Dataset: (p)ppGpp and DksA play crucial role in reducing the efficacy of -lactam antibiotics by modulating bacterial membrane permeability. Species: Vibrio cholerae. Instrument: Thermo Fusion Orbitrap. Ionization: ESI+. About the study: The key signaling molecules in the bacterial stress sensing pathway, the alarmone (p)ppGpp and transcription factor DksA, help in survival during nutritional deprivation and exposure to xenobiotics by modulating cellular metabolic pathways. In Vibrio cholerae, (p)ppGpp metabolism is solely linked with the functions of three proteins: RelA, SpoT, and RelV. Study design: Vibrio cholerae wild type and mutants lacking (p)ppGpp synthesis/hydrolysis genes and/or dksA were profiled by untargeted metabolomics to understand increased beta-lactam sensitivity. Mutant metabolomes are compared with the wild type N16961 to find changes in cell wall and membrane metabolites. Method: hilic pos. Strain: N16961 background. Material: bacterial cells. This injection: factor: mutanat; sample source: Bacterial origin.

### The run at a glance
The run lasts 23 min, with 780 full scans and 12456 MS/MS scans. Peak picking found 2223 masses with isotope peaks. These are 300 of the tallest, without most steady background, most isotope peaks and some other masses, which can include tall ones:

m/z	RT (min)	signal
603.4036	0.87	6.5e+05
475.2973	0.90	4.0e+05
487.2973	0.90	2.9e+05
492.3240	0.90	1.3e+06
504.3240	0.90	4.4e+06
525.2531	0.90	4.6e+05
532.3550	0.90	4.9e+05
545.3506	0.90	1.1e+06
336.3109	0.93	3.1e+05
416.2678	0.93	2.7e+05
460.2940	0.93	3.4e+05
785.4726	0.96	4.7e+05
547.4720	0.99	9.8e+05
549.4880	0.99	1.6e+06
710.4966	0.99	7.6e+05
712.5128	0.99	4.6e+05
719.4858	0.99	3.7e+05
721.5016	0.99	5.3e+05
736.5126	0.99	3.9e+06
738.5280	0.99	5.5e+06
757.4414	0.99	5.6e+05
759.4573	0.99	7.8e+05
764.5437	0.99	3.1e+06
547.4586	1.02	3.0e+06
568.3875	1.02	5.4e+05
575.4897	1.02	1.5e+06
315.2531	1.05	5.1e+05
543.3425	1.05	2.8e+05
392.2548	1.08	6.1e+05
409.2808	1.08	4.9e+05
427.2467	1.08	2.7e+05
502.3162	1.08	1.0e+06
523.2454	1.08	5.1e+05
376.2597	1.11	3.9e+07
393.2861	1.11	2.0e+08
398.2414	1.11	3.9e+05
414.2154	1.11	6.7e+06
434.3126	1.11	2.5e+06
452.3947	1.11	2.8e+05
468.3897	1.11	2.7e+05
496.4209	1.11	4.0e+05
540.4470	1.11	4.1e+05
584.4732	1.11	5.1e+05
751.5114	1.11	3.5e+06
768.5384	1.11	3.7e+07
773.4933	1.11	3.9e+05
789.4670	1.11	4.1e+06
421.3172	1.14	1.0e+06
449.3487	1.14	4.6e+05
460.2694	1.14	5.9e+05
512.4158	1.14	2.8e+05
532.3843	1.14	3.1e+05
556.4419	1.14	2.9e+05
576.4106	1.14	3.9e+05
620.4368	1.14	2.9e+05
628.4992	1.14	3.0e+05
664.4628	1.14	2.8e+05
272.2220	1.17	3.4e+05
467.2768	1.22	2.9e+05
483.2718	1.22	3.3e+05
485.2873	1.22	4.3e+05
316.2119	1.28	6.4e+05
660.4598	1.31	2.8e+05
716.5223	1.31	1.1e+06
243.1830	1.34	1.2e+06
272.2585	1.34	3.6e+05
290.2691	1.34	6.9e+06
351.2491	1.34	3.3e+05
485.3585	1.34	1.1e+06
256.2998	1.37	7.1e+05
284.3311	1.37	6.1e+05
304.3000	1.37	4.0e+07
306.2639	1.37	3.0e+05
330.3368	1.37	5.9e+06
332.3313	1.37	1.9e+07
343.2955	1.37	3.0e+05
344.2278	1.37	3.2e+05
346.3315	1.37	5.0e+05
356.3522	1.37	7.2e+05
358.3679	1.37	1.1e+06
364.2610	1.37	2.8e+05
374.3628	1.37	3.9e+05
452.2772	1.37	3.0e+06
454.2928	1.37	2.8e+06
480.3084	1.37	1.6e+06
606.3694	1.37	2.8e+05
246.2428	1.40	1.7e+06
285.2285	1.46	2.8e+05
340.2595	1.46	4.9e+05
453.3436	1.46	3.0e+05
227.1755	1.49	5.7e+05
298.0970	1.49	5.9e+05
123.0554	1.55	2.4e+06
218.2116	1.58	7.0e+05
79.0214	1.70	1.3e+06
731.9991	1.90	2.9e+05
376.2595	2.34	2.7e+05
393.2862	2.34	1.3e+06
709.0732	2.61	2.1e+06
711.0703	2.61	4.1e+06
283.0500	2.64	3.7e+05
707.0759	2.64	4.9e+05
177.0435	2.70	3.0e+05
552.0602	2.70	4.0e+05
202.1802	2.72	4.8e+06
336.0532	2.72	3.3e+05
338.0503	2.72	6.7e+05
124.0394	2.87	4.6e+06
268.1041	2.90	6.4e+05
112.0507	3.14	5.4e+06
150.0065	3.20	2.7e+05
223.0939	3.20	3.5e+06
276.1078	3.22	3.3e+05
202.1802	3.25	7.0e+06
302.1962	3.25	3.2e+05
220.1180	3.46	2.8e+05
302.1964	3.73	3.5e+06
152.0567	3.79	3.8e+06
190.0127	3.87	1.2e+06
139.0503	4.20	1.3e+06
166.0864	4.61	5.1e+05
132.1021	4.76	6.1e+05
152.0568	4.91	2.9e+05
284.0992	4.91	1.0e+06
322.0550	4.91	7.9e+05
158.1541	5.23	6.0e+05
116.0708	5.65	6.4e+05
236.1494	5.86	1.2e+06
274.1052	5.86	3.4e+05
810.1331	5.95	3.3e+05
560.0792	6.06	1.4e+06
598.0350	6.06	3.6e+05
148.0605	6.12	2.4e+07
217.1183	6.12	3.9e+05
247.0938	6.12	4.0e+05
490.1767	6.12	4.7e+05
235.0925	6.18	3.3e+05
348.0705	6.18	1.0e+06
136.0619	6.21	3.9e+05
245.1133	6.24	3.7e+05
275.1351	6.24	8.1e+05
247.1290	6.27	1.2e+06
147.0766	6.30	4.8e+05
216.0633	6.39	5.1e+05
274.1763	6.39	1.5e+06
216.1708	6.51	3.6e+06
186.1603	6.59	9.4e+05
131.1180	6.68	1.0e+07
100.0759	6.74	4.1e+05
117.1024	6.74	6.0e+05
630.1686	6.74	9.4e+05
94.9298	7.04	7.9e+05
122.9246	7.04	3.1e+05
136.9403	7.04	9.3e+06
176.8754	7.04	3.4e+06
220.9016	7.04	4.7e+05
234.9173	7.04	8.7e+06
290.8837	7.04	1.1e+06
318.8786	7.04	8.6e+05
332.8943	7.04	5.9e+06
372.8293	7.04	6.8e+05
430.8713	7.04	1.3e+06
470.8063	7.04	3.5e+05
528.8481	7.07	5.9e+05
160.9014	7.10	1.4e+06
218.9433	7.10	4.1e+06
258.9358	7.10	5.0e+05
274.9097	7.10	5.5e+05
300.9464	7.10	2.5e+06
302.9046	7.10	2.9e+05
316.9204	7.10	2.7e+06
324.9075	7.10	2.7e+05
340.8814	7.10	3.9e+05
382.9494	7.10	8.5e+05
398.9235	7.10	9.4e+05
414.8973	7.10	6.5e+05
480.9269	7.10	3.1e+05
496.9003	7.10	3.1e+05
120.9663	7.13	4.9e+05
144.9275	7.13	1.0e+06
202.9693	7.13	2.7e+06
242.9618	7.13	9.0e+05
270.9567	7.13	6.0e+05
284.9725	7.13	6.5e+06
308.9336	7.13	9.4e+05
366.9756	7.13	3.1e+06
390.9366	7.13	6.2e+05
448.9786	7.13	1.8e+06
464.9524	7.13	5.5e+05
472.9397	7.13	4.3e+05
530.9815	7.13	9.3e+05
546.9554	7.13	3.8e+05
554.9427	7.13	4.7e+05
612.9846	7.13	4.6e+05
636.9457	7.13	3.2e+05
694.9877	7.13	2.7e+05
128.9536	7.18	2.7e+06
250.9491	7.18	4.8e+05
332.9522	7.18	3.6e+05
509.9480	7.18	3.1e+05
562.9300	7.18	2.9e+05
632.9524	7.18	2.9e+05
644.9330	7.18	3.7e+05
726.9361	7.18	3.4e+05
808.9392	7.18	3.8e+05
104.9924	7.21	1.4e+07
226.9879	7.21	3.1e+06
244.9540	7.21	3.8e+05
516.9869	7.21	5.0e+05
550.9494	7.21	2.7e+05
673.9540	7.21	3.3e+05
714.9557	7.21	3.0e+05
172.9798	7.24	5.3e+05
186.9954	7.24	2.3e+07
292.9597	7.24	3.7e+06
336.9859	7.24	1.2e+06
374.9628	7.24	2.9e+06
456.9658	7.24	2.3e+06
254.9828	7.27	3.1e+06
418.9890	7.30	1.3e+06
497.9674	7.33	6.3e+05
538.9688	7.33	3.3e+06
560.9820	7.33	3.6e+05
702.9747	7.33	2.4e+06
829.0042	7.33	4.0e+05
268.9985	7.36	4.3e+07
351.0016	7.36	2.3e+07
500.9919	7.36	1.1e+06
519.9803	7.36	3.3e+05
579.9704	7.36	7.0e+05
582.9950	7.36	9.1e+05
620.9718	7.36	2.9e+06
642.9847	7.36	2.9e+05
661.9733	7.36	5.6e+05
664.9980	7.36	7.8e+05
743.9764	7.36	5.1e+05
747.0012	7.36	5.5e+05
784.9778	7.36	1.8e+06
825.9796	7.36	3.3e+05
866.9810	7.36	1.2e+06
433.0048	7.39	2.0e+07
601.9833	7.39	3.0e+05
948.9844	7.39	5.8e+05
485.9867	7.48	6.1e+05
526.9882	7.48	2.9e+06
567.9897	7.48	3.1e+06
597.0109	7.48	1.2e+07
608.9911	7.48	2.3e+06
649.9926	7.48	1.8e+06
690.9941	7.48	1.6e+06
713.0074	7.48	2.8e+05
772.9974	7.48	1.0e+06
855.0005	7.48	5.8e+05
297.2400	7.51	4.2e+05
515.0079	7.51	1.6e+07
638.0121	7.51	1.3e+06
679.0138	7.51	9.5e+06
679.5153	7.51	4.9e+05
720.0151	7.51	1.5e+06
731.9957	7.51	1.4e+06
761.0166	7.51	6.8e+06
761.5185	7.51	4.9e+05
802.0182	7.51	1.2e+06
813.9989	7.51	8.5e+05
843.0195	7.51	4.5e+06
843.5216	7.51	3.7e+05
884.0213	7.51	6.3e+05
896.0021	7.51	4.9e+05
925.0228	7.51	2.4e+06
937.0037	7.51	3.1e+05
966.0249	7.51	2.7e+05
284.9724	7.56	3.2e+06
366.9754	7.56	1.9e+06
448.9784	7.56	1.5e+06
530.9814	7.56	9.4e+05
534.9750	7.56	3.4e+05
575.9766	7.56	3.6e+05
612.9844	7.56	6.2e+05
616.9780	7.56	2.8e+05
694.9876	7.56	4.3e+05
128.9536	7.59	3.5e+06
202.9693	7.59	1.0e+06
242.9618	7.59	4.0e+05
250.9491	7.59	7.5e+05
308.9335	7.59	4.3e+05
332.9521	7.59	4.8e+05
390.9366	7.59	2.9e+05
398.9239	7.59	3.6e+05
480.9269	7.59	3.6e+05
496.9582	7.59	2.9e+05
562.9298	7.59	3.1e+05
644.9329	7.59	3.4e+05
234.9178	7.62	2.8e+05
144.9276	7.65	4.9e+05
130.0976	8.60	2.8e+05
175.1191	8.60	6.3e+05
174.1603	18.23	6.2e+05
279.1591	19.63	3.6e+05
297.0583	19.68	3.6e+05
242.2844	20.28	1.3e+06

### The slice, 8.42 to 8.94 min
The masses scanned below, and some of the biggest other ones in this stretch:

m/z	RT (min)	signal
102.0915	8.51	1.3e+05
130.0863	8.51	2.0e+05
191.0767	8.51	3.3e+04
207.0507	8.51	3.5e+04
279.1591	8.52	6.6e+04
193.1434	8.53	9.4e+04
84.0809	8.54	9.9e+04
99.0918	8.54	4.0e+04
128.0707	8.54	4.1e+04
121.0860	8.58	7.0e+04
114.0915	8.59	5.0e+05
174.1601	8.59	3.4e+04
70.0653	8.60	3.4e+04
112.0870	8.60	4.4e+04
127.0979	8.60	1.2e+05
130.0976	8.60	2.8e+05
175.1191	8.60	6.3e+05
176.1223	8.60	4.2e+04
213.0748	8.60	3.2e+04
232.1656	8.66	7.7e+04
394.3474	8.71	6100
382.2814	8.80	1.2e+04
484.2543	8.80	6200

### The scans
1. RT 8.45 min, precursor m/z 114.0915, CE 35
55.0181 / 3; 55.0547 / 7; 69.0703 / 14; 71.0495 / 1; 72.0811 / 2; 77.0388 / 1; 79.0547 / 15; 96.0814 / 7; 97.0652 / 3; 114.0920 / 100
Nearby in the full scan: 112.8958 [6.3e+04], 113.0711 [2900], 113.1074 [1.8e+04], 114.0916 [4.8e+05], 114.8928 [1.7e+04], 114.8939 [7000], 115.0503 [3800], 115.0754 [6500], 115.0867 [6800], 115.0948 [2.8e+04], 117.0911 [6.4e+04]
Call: Composition C6H12NO+; not identified further. Confidence 1.00.
Annotated peaks: 55.0181 C3H3O+ (loss of C3H9N) | 55.0547 C4H7+ (loss of C2H5NO) | 69.0703 C5H9+ (loss of CH3NO) | 71.0495 C4H7O+ (loss of C2H5N) | 72.0811 C4H10N+ (loss of C2H2O) | 79.0547 C6H7+ (loss of H2O + NH3) | 96.0814 C6H10N+ (loss of H2O) | 97.0652 C6H9O+ (loss of NH3) | 114.0920 precursor

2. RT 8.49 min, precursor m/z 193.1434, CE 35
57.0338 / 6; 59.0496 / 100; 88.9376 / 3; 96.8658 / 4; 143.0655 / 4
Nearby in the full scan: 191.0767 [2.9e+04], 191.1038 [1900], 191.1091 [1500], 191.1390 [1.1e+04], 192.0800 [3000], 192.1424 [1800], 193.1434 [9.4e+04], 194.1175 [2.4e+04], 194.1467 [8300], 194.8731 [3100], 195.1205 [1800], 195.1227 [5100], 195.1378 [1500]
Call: Composition C9H21O4+; not identified further. Confidence 0.98.
Annotated peaks: 57.0338 C3H5O+ | 59.0496 C3H7O+

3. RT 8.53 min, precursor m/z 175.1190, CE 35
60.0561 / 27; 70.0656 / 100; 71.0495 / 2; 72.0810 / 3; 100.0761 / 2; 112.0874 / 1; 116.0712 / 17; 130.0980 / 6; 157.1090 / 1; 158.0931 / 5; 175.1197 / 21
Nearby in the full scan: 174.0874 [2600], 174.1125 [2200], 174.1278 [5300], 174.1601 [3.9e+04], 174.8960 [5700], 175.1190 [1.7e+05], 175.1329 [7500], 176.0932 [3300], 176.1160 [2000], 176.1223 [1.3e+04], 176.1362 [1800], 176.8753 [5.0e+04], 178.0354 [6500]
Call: Arginine, C6H14N4O2, [M+H]+, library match (level 2). SMILES N=C(N)NCCCC(N)C(=O)O.
Annotated peaks: 70.0656 C4H8N+ | 71.0495 C4H7O+ | 72.0810 C4H10N+ | 112.0874 C5H10N3+ (loss of CH5NO2) | 116.0712 C5H10NO2+ from *CCCC(N)C(=O)O | 130.0980 C5H12N3O+ (loss of CH3NO) | 158.0931 C6H12N3O2+ (loss of NH3) | 175.1197 precursor

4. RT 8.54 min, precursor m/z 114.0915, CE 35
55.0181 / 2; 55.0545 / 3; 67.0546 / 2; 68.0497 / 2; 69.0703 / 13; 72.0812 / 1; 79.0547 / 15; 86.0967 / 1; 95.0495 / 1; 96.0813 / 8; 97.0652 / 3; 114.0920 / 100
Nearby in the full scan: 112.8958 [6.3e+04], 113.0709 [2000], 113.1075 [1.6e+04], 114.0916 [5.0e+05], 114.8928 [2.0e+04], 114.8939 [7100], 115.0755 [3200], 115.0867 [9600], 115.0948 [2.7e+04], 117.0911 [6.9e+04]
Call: Composition C6H12NO+; not identified further. Confidence 1.00.
Annotated peaks: 55.0181 C3H3O+ (loss of C3H9N) | 55.0545 C4H7+ (loss of C2H5NO) | 67.0546 C5H7+ (loss of CH5NO) | 68.0497 C4H6N+ (loss of C2H6O) | 69.0703 C5H9+ (loss of CH3NO) | 72.0812 C4H10N+ (loss of C2H2O) | 79.0547 C6H7+ (loss of H2O + NH3) | 86.0967 C5H12N+ (loss of CO) | 96.0813 C6H10N+ (loss of H2O) | 97.0652 C6H9O+ (loss of NH3) | 114.0920 precursor

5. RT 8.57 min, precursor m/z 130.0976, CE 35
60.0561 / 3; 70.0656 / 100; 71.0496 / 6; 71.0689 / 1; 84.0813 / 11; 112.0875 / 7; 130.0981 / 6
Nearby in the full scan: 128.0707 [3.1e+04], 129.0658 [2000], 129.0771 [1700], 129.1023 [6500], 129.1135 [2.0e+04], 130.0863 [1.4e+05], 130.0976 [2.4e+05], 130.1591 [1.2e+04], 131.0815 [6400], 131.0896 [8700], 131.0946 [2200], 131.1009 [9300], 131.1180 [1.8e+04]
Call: Composition C5H12N3O+; not identified further. May be an in-source fragment. Confidence 1.00.
Annotated peaks: 70.0656 C4H8N+ (loss of CH4N2O) | 71.0496 C4H7O+ (loss of CH5N3) | 112.0875 C5H10N3+ (loss of H2O) | 130.0981 precursor

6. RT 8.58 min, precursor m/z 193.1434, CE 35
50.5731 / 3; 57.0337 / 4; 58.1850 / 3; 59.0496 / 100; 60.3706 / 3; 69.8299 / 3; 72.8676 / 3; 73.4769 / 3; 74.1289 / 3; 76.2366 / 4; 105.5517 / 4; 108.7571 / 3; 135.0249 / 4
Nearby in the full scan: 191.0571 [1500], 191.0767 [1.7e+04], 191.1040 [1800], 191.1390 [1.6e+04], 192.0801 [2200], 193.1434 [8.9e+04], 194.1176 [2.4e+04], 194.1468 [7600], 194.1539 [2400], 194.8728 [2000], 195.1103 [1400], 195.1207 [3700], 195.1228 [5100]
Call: Composition C9H21O4+; not identified further. Confidence 0.98.
Annotated peaks: 57.0337 C3H5O+ | 59.0496 C3H7O+

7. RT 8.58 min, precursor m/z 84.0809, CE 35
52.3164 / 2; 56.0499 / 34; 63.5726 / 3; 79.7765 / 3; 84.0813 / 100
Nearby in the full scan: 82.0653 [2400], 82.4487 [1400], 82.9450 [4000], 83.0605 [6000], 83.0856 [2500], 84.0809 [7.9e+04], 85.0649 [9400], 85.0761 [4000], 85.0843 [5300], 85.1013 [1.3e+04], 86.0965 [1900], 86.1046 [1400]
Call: Composition C5H10N+; not identified further. A better scan would help confirm this. Confidence 0.98.
Ranked candidates for C5H9N [M+H]+: Pentanenitrile, CCCCC#N 14% | 2-Methylbutyronitrile, CCC(C)C#N 5% | other 81%
Annotated peaks: 56.0499 C3H6N+ (loss of C2H4) | 84.0813 precursor

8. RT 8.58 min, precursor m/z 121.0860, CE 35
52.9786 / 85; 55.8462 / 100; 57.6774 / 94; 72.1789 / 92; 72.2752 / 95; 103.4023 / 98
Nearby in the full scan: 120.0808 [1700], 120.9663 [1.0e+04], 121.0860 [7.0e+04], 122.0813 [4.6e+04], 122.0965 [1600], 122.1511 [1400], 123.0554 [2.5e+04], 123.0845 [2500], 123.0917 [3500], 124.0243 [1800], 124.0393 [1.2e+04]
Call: Ion formula probably C5H13O3+. A better scan would help confirm this. Some main peaks are unassigned, so the spectrum may be mixed.

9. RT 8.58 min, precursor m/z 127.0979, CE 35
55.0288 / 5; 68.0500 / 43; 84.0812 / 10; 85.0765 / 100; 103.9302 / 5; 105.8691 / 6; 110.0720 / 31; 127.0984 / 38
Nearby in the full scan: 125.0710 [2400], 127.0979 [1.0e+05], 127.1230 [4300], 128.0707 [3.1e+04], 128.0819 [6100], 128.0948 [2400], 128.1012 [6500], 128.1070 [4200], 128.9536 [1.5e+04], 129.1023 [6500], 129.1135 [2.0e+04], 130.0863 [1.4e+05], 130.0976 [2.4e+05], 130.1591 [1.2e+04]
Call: Ion C5H11N4+, likely [M+H]+ of C5H10N4; structure open. Confidence 0.86.
Ranked candidates for C5H10N4 [M+H]+: 2-(3-cyanopropyl)guanidine, N#CCCCN=C(N)N 49% | 5,6-dihydro-1H-pyridazine-2-carboximidamide, N=C(N)N1C=CCCN1 4% | other 47%
Annotated peaks: 55.0288 C2H3N2+ (loss of C3H8N2) | 68.0500 C4H6N+ (loss of CH5N3) | 85.0765 C4H9N2+ (loss of CH2N2) | 110.0720 C5H8N3+ (loss of NH3) | 127.0984 precursor

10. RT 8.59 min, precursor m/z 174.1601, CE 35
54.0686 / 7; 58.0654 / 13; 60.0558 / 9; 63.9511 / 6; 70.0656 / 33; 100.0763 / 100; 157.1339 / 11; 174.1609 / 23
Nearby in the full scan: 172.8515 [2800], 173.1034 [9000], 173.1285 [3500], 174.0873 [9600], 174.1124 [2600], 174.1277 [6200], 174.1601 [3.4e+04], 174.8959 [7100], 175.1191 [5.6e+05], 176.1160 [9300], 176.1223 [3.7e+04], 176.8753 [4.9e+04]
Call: Ion C8H20N3O+, likely [M+H]+ of C8H19N3O; structure open. Confidence 0.95.
Ranked candidates for C8H19N3O [M+H]+: N-[3-(3-aminopropylamino)propyl]acetamide, CC(=O)NCCCNCCCN 61% | other 39%
Annotated peaks: 58.0654 C3H8N+ | 70.0656 C4H8N+ | 100.0763 C5H10NO+ (loss of C3H10N2) | 157.1339 C8H17N2O+ (loss of NH3) | 174.1609 precursor

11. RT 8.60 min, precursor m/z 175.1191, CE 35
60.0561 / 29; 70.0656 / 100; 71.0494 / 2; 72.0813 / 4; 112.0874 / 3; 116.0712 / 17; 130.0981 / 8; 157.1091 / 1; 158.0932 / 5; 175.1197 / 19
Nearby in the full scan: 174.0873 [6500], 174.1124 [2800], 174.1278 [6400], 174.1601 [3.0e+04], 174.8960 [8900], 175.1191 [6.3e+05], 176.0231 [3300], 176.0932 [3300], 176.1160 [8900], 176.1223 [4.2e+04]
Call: Level 2: Arginine | C6H14N4O2 | [M+H]+ | N=C(N)NCCCC(N)C(=O)O No standard was run, so an isomer is possible.
Annotated peaks: 70.0656 C4H8N+ | 71.0494 C4H7O+ | 72.0813 C4H10N+ | 112.0874 C5H10N3+ (loss of CH5NO2) | 116.0712 C5H10NO2+ from *CCCC(N)C(=O)O | 130.0981 C5H12N3O+ (loss of CH3NO) | 158.0932 C6H12N3O2+ (loss of NH3) | 175.1197 precursor

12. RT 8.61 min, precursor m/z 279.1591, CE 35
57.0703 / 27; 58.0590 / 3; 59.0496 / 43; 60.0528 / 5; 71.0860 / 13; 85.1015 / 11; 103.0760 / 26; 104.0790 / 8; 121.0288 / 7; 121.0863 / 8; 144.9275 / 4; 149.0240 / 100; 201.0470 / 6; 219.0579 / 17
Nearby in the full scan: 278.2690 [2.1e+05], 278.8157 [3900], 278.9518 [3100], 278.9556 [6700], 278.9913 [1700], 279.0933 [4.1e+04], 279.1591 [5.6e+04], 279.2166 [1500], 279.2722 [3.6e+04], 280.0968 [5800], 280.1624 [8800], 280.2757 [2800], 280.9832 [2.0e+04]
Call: Composition C16H23O4+; not identified further. Confidence 1.00. Class: Benzene and substituted derivatives.
Annotated peaks: 57.0703 C4H9+ | 59.0496 C3H7O+ | 71.0860 C5H11+ | 85.1015 C6H13+ | 103.0760 C5H11O2+ | 121.0288 C7H5O2+ | 121.0863 C5H13O3+ | 149.0240 C8H5O3+

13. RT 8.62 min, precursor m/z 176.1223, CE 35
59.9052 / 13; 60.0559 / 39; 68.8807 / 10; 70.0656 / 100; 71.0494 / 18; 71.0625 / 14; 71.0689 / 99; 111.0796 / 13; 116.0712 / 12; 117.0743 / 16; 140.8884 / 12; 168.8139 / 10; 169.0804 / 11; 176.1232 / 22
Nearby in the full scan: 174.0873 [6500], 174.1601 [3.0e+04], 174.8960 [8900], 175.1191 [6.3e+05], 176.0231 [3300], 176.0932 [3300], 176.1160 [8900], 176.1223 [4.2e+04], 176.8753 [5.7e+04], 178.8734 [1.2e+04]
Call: Composition C6H15N4O2+; not identified further. The selected precursor is its M+1 isotope peak.

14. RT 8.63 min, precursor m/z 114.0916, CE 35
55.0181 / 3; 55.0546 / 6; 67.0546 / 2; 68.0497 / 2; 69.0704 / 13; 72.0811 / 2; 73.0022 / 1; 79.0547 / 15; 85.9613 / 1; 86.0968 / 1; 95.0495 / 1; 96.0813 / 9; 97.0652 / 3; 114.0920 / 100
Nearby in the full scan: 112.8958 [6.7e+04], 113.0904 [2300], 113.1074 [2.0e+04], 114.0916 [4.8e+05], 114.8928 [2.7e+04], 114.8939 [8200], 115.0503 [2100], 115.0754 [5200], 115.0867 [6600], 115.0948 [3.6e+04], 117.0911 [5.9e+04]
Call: Composition C6H12NO+; not identified further. Confidence 1.00.
Annotated peaks: 55.0181 C3H3O+ (loss of C3H9N) | 55.0546 C4H7+ (loss of C2H5NO) | 67.0546 C5H7+ (loss of CH5NO) | 68.0497 C4H6N+ (loss of C2H6O) | 69.0704 C5H9+ (loss of CH3NO) | 72.0811 C4H10N+ (loss of C2H2O) | 79.0547 C6H7+ (loss of H2O + NH3) | 86.0968 C5H12N+ (loss of CO) | 96.0813 C6H10N+ (loss of H2O) | 97.0652 C6H9O+ (loss of NH3) | 114.0920 precursor

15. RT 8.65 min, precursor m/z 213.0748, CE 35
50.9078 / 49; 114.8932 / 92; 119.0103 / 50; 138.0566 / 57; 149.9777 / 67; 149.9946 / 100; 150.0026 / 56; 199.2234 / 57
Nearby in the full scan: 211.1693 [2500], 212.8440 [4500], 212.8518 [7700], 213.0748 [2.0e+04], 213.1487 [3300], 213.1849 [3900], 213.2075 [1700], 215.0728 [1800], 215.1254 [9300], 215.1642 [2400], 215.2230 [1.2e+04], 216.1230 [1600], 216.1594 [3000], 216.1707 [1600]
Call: Comes out with scan 3, and the two masses fit one molecule, C6H14N4O2, as [M+H]+ there and [M+K]+ here. So this ion is probably C6H14KN4O2+.

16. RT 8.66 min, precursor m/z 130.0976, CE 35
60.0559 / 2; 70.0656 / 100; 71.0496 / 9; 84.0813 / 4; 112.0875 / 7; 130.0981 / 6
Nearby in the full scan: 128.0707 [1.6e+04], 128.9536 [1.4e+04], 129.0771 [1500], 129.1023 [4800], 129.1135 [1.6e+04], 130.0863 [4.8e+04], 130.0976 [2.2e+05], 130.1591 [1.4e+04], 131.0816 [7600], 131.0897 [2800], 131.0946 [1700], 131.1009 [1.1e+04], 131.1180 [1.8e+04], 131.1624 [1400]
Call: Composition C5H12N3O+; not identified further. May be an in-source fragment. Confidence 1.00.
Annotated peaks: 70.0656 C4H8N+ (loss of CH4N2O) | 71.0496 C4H7O+ (loss of CH5N3) | 112.0875 C5H10N3+ (loss of H2O) | 130.0981 precursor

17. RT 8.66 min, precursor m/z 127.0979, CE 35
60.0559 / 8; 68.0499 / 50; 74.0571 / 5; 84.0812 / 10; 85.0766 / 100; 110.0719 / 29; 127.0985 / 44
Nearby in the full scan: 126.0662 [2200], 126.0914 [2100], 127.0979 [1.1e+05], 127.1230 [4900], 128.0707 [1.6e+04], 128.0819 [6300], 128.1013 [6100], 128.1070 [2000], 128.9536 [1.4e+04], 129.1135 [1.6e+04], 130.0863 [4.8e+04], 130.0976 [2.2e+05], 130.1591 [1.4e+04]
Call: Ion C5H11N4+, likely [M+H]+ of C5H10N4; structure open. Confidence 0.86.
Ranked candidates for C5H10N4 [M+H]+: 2-(3-cyanopropyl)guanidine, N#CCCCN=C(N)N 32% | 5-methyl-4,5-dihydropyrimidine-2,6-diamine, CC1CN=C(N)N=C1N 5% | 5,5-dimethyl-2H-1,2,4-triazin-3-amine, CC1(C)C=NNC(N)=N1 4% | N=C(N)N1CCCC1=N (in silico) 3% | other 56%
Annotated peaks: 68.0499 C4H6N+ (loss of CH5N3) | 85.0766 C4H9N2+ (loss of CH2N2) | 110.0719 C5H8N3+ (loss of NH3) | 127.0985 precursor

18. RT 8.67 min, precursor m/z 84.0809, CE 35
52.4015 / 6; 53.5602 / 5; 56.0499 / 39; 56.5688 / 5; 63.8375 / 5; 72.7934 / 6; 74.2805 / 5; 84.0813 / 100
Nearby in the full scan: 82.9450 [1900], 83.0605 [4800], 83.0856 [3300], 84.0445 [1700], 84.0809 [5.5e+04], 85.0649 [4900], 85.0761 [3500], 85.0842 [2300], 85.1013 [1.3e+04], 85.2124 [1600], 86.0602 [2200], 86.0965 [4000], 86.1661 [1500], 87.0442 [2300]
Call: Ion C5H10N+, likely [M+H]+ of C5H9N; structure open. A better scan would help confirm this. Confidence 0.78.
Ranked candidates for C5H9N [M+H]+: 2-Methylbutyronitrile, CCC(C)C#N 29% | 1-methyl-1-azaspiro[2.2]pentane, CN1CC12CC2 3% | other 68%
Annotated peaks: 56.0499 C3H6N+ (loss of C2H4) | 84.0813 precursor

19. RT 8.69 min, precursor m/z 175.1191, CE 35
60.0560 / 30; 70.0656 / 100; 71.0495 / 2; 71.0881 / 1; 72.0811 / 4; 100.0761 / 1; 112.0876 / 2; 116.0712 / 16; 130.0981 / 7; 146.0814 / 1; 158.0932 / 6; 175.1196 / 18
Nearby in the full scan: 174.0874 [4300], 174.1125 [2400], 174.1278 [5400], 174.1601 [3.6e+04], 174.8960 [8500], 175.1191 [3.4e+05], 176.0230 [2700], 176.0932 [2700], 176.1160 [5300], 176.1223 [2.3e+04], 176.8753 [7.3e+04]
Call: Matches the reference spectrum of Arginine. Formula C6H14N4O2, ion [M+H]+, structure N=C(N)NCCCC(N)C(=O)O. No standard was run, so an isomer is possible.
Annotated peaks: 70.0656 C4H8N+ | 71.0495 C4H7O+ | 72.0811 C4H10N+ | 112.0876 C5H10N3+ (loss of CH5NO2) | 116.0712 C5H10NO2+ from *CCCC(N)C(=O)O | 130.0981 C5H12N3O+ (loss of CH3NO) | 158.0932 C6H12N3O2+ (loss of NH3) | 175.1196 precursor

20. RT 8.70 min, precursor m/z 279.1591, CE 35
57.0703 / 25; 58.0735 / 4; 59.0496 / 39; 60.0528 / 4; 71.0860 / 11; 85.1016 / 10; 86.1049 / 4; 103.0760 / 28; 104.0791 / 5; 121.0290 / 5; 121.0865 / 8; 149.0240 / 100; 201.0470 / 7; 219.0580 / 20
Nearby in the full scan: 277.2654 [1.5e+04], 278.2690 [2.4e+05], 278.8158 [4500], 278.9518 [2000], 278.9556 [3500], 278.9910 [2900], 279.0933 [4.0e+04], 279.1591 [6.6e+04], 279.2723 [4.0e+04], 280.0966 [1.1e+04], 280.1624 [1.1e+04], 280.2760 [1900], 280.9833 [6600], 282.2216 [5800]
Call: Composition C16H23O4+; not identified further. Confidence 1.00. Class: Benzene and substituted derivatives.
Annotated peaks: 57.0703 C4H9+ | 59.0496 C3H7O+ | 71.0860 C5H11+ | 85.1016 C6H13+ | 103.0760 C5H11O2+ | 121.0290 C7H5O2+ | 121.0865 C5H13O3+ | 149.0240 C8H5O3+

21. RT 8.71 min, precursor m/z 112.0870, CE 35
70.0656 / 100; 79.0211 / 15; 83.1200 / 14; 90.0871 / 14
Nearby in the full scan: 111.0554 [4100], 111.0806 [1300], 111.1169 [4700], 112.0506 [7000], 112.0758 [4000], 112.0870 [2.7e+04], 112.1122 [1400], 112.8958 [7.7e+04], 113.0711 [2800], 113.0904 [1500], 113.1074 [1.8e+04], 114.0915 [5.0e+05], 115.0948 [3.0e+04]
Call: Composition C5H10N3+; not identified further. Confidence 0.99.
Annotated peaks: 70.0656 C4H8N+ (loss of CH2N2)

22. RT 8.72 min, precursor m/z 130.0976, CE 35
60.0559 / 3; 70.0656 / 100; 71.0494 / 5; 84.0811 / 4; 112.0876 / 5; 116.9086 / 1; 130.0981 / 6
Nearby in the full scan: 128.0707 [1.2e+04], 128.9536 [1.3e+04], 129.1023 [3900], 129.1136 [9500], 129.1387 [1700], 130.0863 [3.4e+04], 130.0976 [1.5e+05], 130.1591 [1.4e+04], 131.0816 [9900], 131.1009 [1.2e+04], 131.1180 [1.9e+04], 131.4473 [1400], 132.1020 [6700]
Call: Composition C5H12N3O+; not identified further. May be an in-source fragment. Confidence 1.00.
Annotated peaks: 70.0656 C4H8N+ (loss of CH4N2O) | 71.0494 C4H7O+ (loss of CH5N3) | 112.0876 C5H10N3+ (loss of H2O) | 130.0981 precursor

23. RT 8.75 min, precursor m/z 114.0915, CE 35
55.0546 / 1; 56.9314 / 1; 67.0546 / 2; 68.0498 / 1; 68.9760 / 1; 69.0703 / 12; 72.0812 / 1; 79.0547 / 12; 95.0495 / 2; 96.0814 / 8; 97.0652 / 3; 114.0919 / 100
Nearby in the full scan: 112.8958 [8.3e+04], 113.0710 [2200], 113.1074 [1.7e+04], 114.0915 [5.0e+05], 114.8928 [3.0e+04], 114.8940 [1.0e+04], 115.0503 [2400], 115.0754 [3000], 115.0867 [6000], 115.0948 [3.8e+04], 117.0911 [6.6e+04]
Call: Composition C6H12NO+; not identified further. Confidence 1.00.
Annotated peaks: 55.0546 C4H7+ (loss of C2H5NO) | 67.0546 C5H7+ (loss of CH5NO) | 68.0498 C4H6N+ (loss of C2H6O) | 69.0703 C5H9+ (loss of CH3NO) | 72.0812 C4H10N+ (loss of C2H2O) | 79.0547 C6H7+ (loss of H2O + NH3) | 96.0814 C6H10N+ (loss of H2O) | 97.0652 C6H9O+ (loss of NH3) | 114.0919 precursor

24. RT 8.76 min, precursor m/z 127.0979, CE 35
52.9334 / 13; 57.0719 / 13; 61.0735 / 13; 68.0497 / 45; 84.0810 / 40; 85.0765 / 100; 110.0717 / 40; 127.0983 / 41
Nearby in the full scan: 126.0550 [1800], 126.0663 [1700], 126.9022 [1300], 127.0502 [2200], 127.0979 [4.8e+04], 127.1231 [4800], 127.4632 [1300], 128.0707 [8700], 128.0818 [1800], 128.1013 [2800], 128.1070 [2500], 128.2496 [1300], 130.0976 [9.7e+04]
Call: Ion C5H11N4+, likely [M+H]+ of C5H10N4; structure open. Confidence 0.85.
Ranked candidates for C5H10N4 [M+H]+: 2-(3-cyanopropyl)guanidine, N#CCCCN=C(N)N 32% | 5-methyl-4,5-dihydropyrimidine-2,6-diamine, CC1CN=C(N)N=C1N 5% | 5,5-dimethyl-2H-1,2,4-triazin-3-amine, CC1(C)C=NNC(N)=N1 4% | N=C(N)N1CCCC1=N (in silico) 3% | other 56%
Annotated peaks: 68.0497 C4H6N+ (loss of CH5N3) | 85.0765 C4H9N2+ (loss of CH2N2) | 110.0717 C5H8N3+ (loss of NH3) | 127.0983 precursor

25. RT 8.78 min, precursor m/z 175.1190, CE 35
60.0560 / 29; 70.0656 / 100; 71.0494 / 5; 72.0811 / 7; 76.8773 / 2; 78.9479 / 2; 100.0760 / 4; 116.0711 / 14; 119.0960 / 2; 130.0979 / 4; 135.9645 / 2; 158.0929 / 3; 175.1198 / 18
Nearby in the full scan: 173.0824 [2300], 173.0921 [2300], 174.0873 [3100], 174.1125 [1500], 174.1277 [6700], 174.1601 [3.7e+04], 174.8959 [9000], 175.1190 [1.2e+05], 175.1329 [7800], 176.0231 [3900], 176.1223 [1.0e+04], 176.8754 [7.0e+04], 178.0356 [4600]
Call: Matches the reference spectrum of Arginine. Formula C6H14N4O2, ion [M+H]+, structure C(CCC(N)C(=O)O)NC(=N)N.
Annotated peaks: 70.0656 C4H8N+ | 71.0494 C4H7O+ | 72.0811 C4H10N+ | 116.0711 C5H10NO2+ from *CCCC(N)C(=O)O | 130.0979 C5H12N3O+ (loss of CH3NO) | 158.0929 C6H12N3O2+ (loss of NH3) | 175.1198 precursor

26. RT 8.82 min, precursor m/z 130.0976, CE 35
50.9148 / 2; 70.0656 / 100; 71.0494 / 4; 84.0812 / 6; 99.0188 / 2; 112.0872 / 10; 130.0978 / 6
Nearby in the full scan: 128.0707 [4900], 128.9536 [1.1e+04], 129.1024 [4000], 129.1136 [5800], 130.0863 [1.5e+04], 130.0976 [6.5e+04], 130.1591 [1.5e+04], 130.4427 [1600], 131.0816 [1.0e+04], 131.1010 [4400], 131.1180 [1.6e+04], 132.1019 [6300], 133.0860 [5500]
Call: Composition C5H12N3O+; not identified further. May be an in-source fragment. Confidence 1.00.
Annotated peaks: 70.0656 C4H8N+ (loss of CH4N2O) | 71.0494 C4H7O+ (loss of CH5N3) | 112.0872 C5H10N3+ (loss of H2O) | 130.0978 precursor

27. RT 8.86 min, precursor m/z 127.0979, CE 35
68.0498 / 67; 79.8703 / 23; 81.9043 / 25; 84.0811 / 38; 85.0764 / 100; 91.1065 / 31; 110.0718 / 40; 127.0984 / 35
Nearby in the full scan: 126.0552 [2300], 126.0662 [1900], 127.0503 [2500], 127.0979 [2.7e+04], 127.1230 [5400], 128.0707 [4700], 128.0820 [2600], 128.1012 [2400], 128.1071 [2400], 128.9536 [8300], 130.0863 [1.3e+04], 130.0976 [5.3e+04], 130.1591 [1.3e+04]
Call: Ion C5H11N4+, likely [M+H]+ of C5H10N4; structure open. Confidence 0.84.
Ranked candidates for C5H10N4 [M+H]+: 2-(3-cyanopropyl)guanidine, N#CCCCN=C(N)N 32% | 5-methyl-4,5-dihydropyrimidine-2,6-diamine, CC1CN=C(N)N=C1N 5% | 5,5-dimethyl-2H-1,2,4-triazin-3-amine, CC1(C)C=NNC(N)=N1 4% | N=C(N)N1CCCC1=N (in silico) 3% | other 56%
Annotated peaks: 68.0498 C4H6N+ (loss of CH5N3) | 85.0764 C4H9N2+ (loss of CH2N2) | 110.0718 C5H8N3+ (loss of NH3) | 127.0984 precursor

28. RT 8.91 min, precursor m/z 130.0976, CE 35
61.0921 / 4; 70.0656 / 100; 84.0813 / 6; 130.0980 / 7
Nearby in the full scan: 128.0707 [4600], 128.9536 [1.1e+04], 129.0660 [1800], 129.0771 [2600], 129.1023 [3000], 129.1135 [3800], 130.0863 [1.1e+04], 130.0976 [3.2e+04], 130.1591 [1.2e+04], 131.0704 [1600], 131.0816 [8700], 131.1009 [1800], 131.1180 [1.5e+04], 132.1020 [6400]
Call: Composition C5H12N3O+; not identified further. May be an in-source fragment. Confidence 0.99.
Annotated peaks: 70.0656 C4H8N+ (loss of CH4N2O) | 130.0980 precursor

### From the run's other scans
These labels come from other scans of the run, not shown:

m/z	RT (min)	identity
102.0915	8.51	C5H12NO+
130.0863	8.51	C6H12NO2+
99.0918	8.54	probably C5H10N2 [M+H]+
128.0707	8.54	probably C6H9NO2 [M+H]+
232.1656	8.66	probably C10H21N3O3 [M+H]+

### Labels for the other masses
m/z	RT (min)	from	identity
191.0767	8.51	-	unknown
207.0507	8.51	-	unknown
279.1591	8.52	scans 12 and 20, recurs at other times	C16H23O4+ (perhaps background, or a peak's tail)
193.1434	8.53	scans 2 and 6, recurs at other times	C9H21O4+ (perhaps background, or a peak's tail)
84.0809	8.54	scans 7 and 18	probably C5H9N [M+H]+
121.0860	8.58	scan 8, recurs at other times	tentatively C5H13O3+ (the spectrum may be mixed) (perhaps background, or a peak's tail)
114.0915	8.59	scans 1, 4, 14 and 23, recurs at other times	C6H12NO+ (perhaps background, or a peak's tail)
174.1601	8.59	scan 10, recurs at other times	probably C8H19N3O [M+H]+ (perhaps background, or a peak's tail)
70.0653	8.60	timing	probably an in-source fragment of the molecule that gives 175.1191 (putatively Arginine)
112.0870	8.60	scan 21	C5H10N3+
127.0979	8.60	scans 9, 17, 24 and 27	probably C5H10N4 [M+H]+
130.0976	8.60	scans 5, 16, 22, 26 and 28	C5H12N3O+
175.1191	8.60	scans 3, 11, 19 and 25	putatively Arginine, C6H14N4O2 [M+H]+
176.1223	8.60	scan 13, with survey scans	probably an isotope peak of 175.1191
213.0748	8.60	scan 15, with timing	probably [M+K]+ of the molecule that gives 175.1191 (putatively Arginine)
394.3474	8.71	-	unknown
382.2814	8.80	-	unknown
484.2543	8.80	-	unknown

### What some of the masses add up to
- At 8.60 min, 3 masses probably come from one molecule, putatively Arginine (C6H14N4O2): 175.1191 [M+H]+, 213.0748 [M+K]+ and 70.0653 fragment.